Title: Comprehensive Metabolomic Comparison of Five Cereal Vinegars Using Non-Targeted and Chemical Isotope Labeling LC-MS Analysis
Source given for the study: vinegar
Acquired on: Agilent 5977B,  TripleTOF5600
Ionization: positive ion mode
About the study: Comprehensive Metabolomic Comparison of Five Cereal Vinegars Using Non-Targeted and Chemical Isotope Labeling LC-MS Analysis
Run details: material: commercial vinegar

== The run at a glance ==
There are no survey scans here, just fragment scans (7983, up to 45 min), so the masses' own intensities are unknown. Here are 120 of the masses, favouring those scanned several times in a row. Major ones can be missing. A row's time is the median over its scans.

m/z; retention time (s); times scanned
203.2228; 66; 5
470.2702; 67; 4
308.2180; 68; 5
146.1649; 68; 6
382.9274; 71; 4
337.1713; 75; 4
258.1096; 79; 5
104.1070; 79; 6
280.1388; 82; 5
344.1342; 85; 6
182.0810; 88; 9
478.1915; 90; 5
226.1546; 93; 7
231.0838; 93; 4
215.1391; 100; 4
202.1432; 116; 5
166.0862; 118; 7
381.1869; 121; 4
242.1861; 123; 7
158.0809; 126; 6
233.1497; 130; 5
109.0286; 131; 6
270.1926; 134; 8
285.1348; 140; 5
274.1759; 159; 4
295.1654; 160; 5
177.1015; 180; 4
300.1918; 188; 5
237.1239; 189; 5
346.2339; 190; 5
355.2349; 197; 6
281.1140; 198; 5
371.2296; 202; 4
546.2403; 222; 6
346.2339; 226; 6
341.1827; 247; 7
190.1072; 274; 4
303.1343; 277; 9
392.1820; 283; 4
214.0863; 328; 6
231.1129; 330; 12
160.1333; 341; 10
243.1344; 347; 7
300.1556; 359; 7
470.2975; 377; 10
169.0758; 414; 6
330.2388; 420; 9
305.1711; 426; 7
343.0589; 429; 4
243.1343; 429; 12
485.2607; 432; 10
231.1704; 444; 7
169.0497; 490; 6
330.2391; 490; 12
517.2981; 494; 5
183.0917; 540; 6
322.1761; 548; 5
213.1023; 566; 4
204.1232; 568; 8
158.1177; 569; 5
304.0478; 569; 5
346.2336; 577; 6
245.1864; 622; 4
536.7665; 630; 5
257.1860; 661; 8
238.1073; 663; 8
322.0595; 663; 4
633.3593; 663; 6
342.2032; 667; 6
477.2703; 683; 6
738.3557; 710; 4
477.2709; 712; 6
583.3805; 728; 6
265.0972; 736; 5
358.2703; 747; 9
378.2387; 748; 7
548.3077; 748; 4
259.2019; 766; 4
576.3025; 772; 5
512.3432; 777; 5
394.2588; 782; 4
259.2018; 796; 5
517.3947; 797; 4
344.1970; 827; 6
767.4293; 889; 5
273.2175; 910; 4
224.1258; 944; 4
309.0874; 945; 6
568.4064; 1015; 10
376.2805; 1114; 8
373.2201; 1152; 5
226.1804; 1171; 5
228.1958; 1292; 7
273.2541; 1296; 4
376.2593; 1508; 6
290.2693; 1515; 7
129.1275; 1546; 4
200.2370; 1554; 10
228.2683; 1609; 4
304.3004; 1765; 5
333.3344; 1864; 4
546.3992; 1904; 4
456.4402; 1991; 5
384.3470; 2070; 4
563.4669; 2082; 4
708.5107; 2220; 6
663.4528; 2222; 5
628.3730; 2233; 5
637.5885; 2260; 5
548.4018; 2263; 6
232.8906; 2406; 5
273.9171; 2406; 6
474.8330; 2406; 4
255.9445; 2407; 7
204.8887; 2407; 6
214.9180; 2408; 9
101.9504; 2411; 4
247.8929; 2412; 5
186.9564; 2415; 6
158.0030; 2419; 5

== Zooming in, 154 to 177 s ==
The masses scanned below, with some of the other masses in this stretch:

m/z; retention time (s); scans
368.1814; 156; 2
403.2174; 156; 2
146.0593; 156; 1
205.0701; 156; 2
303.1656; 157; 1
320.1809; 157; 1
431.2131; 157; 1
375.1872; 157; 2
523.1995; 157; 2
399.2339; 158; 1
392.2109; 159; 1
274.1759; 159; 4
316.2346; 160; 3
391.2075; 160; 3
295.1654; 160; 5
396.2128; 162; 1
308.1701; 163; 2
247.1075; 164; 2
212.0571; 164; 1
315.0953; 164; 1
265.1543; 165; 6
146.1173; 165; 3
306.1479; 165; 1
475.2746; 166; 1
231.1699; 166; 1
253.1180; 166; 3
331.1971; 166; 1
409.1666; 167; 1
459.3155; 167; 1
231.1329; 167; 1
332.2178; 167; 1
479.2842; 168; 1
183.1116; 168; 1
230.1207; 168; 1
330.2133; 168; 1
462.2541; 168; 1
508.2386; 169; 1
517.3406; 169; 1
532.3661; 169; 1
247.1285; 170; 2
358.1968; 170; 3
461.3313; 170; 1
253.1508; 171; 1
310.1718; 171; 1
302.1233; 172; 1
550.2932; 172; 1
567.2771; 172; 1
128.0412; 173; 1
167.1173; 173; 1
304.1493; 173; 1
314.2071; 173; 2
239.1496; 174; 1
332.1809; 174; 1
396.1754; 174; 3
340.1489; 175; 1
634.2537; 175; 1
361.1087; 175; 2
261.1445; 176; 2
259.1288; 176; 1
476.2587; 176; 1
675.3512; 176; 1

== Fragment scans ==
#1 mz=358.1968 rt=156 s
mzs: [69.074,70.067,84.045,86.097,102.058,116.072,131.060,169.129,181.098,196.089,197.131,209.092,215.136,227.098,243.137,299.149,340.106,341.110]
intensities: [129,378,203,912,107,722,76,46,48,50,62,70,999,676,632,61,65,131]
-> Ion formula C16H28N3O6+; adduct and structure open. Likely class: Carboxylic acids and derivatives.
Assigned peaks: m/z 84.045 C4H6NO+; m/z 86.097 C5H12N+; m/z 116.072 C5H10NO2+; m/z 131.060 C8H7N2+; m/z 181.098 C9H13N2O2+; m/z 197.131 C15H17+; m/z 209.092 C10H13N2O3+; m/z 243.137 C14H17N3O+•; m/z 299.149 C15H23O6+ (CH5N3 lost)

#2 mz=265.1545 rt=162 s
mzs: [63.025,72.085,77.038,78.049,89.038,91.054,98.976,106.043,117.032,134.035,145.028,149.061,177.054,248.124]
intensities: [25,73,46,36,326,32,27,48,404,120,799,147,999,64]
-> Feruloylputrescine, C14H20N2O3, [M+H]+, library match (level 2). SMILES COc1cc(C=CC(=O)NCCCCN)ccc1O. Compound class: Phenylpropanoids and polyketides / Cinnamic acids and derivatives.
Assigned peaks: m/z 89.038 C7H5+; m/z 91.054 C7H7+ benzyl/tropylium; m/z 134.035 C8H6O2+•; m/z 145.028 C9H5O2+; m/z 149.061 C9H9O2+ from *C=Cc1ccc(O)c(OC)c1; m/z 177.054 C10H9O3+ feruloyl acylium

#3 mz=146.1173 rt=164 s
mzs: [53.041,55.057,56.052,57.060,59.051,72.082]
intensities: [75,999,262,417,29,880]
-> Ion formula C7H16NO2+; adduct and structure open. Some main peaks are unassigned, so the spectrum may be mixed.

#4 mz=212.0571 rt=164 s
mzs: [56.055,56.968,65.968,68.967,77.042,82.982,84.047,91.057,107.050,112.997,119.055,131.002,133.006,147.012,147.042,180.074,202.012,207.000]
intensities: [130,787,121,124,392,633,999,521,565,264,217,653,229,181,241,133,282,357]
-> Fragments with one fitting formula: 107.050 C7H7O+.

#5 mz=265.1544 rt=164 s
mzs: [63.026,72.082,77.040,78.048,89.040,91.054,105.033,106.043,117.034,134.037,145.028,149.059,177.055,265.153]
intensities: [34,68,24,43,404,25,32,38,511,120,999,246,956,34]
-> Level 2: Feruloylputrescine | C14H20N2O3 | [M+H]+ | c1cc(C=CC(=O)NCCCCN)cc(OC)c1O. Class: Phenylpropanoids and polyketides / Cinnamic acids and derivatives.
Assigned peaks: m/z 89.040 C7H5+; m/z 91.054 C7H7+ benzyl/tropylium; m/z 117.034 C8H5O+; m/z 134.037 C8H6O2+•; m/z 145.028 C9H5O2+; m/z 149.059 C9H9O2+ from *C=Cc1ccc(O)c(OC)c1; m/z 177.055 C10H9O3+ feruloyl acylium; m/z 265.153 C14H21N2O3+ (precursor)

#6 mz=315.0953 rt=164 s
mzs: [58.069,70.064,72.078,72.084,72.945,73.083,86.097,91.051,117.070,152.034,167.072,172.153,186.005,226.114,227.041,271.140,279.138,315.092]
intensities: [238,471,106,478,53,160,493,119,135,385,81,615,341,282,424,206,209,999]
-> Fragments with one fitting formula: 117.070 C9H9+, 86.097 C5H12N+, 70.064 C4H8N+.

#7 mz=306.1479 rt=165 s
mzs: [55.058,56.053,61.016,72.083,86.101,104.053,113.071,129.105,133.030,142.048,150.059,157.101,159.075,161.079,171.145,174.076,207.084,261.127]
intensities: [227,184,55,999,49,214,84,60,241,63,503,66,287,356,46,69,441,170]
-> C12H24N3O4S+; most likely C12H23N3O4S as [M+H]+. No structure assigned. Likely class: Carboxylic acids and derivatives.
Assigned peaks: m/z 104.053 C4H10NS+; m/z 113.071 C5H9N2O+; m/z 150.059 C5H12NO2S+; m/z 174.076 C7H12NO4+; m/z 207.084 C10H13N3S+•; m/z 261.127 C11H21N2O3S+ (CH3NO lost)
Candidates for C12H23N3O4S [M+H]+, with the chance of each: Val-Gly-Met, CSCCC(NC(=O)CNC(=O)C(N)C(C)C)C(=O)O (0.36); other (0.64)

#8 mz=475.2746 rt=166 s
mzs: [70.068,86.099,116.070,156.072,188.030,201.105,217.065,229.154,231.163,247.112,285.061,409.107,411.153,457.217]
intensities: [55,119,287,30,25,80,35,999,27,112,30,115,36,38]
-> Tentative composition C21H39N4O8+. Another ion of the same compound would help confirm this.
Assigned peaks: m/z 116.070 C5H10NO2+; m/z 229.154 C11H21N2O3+; m/z 247.112 C18H15O+

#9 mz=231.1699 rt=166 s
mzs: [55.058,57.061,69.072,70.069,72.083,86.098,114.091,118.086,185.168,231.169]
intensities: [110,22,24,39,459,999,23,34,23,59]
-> Ion formula C11H23N2O3+; adduct and structure open. A better scan would help confirm this. Some main peaks are unassigned, so the spectrum may be mixed.

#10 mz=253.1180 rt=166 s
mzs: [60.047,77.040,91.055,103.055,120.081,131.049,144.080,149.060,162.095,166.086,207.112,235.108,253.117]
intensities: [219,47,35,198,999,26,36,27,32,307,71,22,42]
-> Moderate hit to Ser-phe, NC(CO)C(=O)NC(Cc1ccccc1)C(=O)O; C12H16N2O4 as [M+H]+. The formula is firmer than the structure. Compound class: Organic acids and derivatives > Carboxylic acids and derivatives.
Assigned peaks: m/z 120.081 C8H10N+; m/z 131.049 C9H7O+; m/z 144.080 C10H10N+; m/z 149.060 C9H9O2+; m/z 166.086 C9H12NO2+ (C3H5NO2 lost); m/z 207.112 C11H15N2O2+ (CH2O2 lost); m/z 235.108 C12H15N2O3+ (H2O lost); m/z 253.117 C12H17N2O4+ (precursor)

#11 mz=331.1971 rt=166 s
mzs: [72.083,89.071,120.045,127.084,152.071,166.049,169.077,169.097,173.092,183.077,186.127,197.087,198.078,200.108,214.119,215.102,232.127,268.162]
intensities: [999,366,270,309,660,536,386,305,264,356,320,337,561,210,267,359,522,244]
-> C14H27N4O5+; most likely C14H26N4O5 as [M+H]+. No structure assigned.
Assigned peaks: m/z 89.071 C3H9N2O+; m/z 120.045 C7H6NO+; m/z 152.071 C8H10NO2+; m/z 169.077 C11H9N2+; m/z 169.097 C8H13N2O2+; m/z 173.092 C7H13N2O3+; m/z 183.077 C8H11N2O3+; m/z 186.127 C13H16N+; m/z 197.087 C4H13N4O5+; m/z 198.078 C12H10N2O+•; m/z 200.108 C13H14NO+; m/z 214.119 C9H16N3O3+; m/z 215.102 C9H15N2O4+
Candidates for C14H26N4O5 [M+H]+, with the chance of each: Val-Asn-Val, CC(C)C(N)C(=O)NC(CC(N)=O)C(=O)NC(C(=O)O)C(C)C (0.34); other (0.66)

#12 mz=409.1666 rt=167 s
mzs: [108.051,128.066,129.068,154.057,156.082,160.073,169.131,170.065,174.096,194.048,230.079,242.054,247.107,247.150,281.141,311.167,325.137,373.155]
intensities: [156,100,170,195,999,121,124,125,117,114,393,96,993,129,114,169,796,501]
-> Fragments with one fitting formula: 156.082 C11H10N+.

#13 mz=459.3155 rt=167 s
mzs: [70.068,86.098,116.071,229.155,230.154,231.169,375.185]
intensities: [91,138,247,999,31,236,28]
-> Fragments with one fitting formula: 116.071 C5H10NO2+, 86.098 C5H12N+.

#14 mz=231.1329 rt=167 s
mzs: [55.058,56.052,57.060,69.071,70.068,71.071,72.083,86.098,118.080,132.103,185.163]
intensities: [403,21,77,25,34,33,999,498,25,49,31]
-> Tentative composition C10H19N2O4+. The call may need more than this one scan. Some main peaks are unassigned, so the spectrum may be mixed.

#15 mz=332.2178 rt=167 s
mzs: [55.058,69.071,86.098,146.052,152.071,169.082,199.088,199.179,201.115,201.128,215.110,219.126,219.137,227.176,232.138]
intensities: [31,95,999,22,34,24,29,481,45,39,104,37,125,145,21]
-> Ion formula C15H30N3O5+; adduct and structure open. A better scan would help confirm this.

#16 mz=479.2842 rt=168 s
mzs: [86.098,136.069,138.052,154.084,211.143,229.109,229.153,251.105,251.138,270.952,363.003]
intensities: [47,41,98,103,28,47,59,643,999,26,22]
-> Ion formula C22H40N4NaO6+; adduct and structure open. Likely class: Carboxylic acids and derivatives.
Assigned peaks: m/z 154.084 C6H13NNaO2+; m/z 229.153 C9H22N2NaO3+

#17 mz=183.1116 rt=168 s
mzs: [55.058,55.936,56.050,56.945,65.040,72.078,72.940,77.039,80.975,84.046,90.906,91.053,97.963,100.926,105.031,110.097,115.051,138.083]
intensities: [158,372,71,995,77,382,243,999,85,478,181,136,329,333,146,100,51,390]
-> Tentative composition C9H15N2O2+. A better scan would help confirm this. Some main peaks are unassigned, so the spectrum may be mixed.

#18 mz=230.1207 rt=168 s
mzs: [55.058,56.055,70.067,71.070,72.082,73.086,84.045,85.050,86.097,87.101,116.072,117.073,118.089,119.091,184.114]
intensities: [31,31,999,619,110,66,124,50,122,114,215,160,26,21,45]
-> Tentative composition C10H17N2O4+. What was isolated is the M+1 isotope of that ion.

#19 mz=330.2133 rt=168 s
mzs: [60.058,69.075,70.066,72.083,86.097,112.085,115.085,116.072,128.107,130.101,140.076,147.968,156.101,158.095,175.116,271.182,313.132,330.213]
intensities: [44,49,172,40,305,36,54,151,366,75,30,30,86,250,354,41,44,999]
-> Tentative composition C14H28N5O4+. The call may need more than this one scan.
Assigned peaks: m/z 86.097 C5H12N+; m/z 116.072 C5H10NO2+; m/z 128.107 C7H14NO+; m/z 330.213 C14H28N5O4+ (precursor)

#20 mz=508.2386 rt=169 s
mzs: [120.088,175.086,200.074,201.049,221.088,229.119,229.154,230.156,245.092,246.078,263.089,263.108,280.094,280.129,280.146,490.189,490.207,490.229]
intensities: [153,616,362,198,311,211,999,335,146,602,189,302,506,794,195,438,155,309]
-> Precursor loses H2O to 490.229.

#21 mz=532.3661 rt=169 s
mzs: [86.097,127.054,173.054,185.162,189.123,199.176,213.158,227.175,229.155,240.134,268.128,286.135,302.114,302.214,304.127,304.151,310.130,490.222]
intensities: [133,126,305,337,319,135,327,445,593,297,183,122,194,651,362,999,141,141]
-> Fragments with one fitting formula: 86.097 C5H12N+.

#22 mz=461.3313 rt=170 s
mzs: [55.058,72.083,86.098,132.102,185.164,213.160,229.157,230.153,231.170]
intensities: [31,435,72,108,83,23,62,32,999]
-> Ion formula C22H45N4O6+; adduct and structure open. Likely class: Carboxylic acids and derivatives.
Assigned peaks: m/z 132.102 C6H14NO2+; m/z 231.170 C11H23N2O3+

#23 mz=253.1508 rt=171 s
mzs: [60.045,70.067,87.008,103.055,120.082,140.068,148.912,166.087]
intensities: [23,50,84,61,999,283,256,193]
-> Fragments with one fitting formula: 120.082 C8H10N+, 87.008 C3H3O3+.

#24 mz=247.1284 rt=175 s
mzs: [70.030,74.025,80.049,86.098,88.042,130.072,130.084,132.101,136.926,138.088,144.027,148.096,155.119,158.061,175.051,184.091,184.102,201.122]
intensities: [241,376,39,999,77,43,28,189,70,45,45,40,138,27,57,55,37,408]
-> Ion formula C10H19N2O5+; adduct and structure open. A better scan would help confirm this.

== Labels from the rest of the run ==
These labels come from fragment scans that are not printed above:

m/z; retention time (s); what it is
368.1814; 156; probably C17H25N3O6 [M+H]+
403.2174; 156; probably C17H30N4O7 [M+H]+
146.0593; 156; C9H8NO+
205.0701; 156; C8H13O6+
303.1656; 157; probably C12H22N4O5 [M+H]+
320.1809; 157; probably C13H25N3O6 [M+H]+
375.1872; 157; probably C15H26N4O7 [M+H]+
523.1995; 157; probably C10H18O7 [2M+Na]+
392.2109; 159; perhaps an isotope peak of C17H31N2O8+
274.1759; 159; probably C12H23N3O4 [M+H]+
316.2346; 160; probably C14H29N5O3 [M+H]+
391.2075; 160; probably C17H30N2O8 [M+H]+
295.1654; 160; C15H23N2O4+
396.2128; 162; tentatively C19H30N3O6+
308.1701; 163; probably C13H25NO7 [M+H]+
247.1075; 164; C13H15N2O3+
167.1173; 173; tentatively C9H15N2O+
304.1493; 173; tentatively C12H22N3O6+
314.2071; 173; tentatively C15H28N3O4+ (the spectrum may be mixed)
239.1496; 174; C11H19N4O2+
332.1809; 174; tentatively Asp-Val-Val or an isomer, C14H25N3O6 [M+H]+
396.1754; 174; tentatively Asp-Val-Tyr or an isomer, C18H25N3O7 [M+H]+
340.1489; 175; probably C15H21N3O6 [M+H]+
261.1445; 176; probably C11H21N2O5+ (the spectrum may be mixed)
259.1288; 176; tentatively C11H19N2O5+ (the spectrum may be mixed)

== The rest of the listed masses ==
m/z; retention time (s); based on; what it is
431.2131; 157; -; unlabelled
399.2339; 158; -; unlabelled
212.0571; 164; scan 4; unlabelled
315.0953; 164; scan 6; unlabelled
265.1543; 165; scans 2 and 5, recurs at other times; putatively Feruloylputrescine, C14H20N2O3 [M+H]+ (perhaps background, or a peak's tail)
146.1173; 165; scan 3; probably C7H16NO2+ (the spectrum may be mixed)
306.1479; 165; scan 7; probably C12H23N3O4S [M+H]+
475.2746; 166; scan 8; tentatively C21H39N4O8+
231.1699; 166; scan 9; probably C11H23N2O3+ (the spectrum may be mixed)
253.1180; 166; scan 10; tentatively Ser-phe or an isomer, C12H16N2O4 [M+H]+
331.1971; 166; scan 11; probably C14H26N4O5 [M+H]+
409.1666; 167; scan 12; unlabelled
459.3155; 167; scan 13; unlabelled
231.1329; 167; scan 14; tentatively C10H19N2O4+ (the spectrum may be mixed)
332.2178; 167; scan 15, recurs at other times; probably C15H30N3O5+ (perhaps background, or a peak's tail)
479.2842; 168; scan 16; C22H40N4NaO6+
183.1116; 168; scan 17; tentatively C9H15N2O2+ (the spectrum may be mixed)
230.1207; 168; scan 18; perhaps an isotope peak of C10H17N2O4+
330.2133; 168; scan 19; tentatively C14H28N5O4+
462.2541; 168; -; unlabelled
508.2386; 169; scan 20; unlabelled
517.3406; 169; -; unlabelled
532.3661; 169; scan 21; unlabelled
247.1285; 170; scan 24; probably C10H19N2O5+
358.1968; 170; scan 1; C16H28N3O6+
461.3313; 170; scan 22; C22H45N4O6+
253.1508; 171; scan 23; unlabelled
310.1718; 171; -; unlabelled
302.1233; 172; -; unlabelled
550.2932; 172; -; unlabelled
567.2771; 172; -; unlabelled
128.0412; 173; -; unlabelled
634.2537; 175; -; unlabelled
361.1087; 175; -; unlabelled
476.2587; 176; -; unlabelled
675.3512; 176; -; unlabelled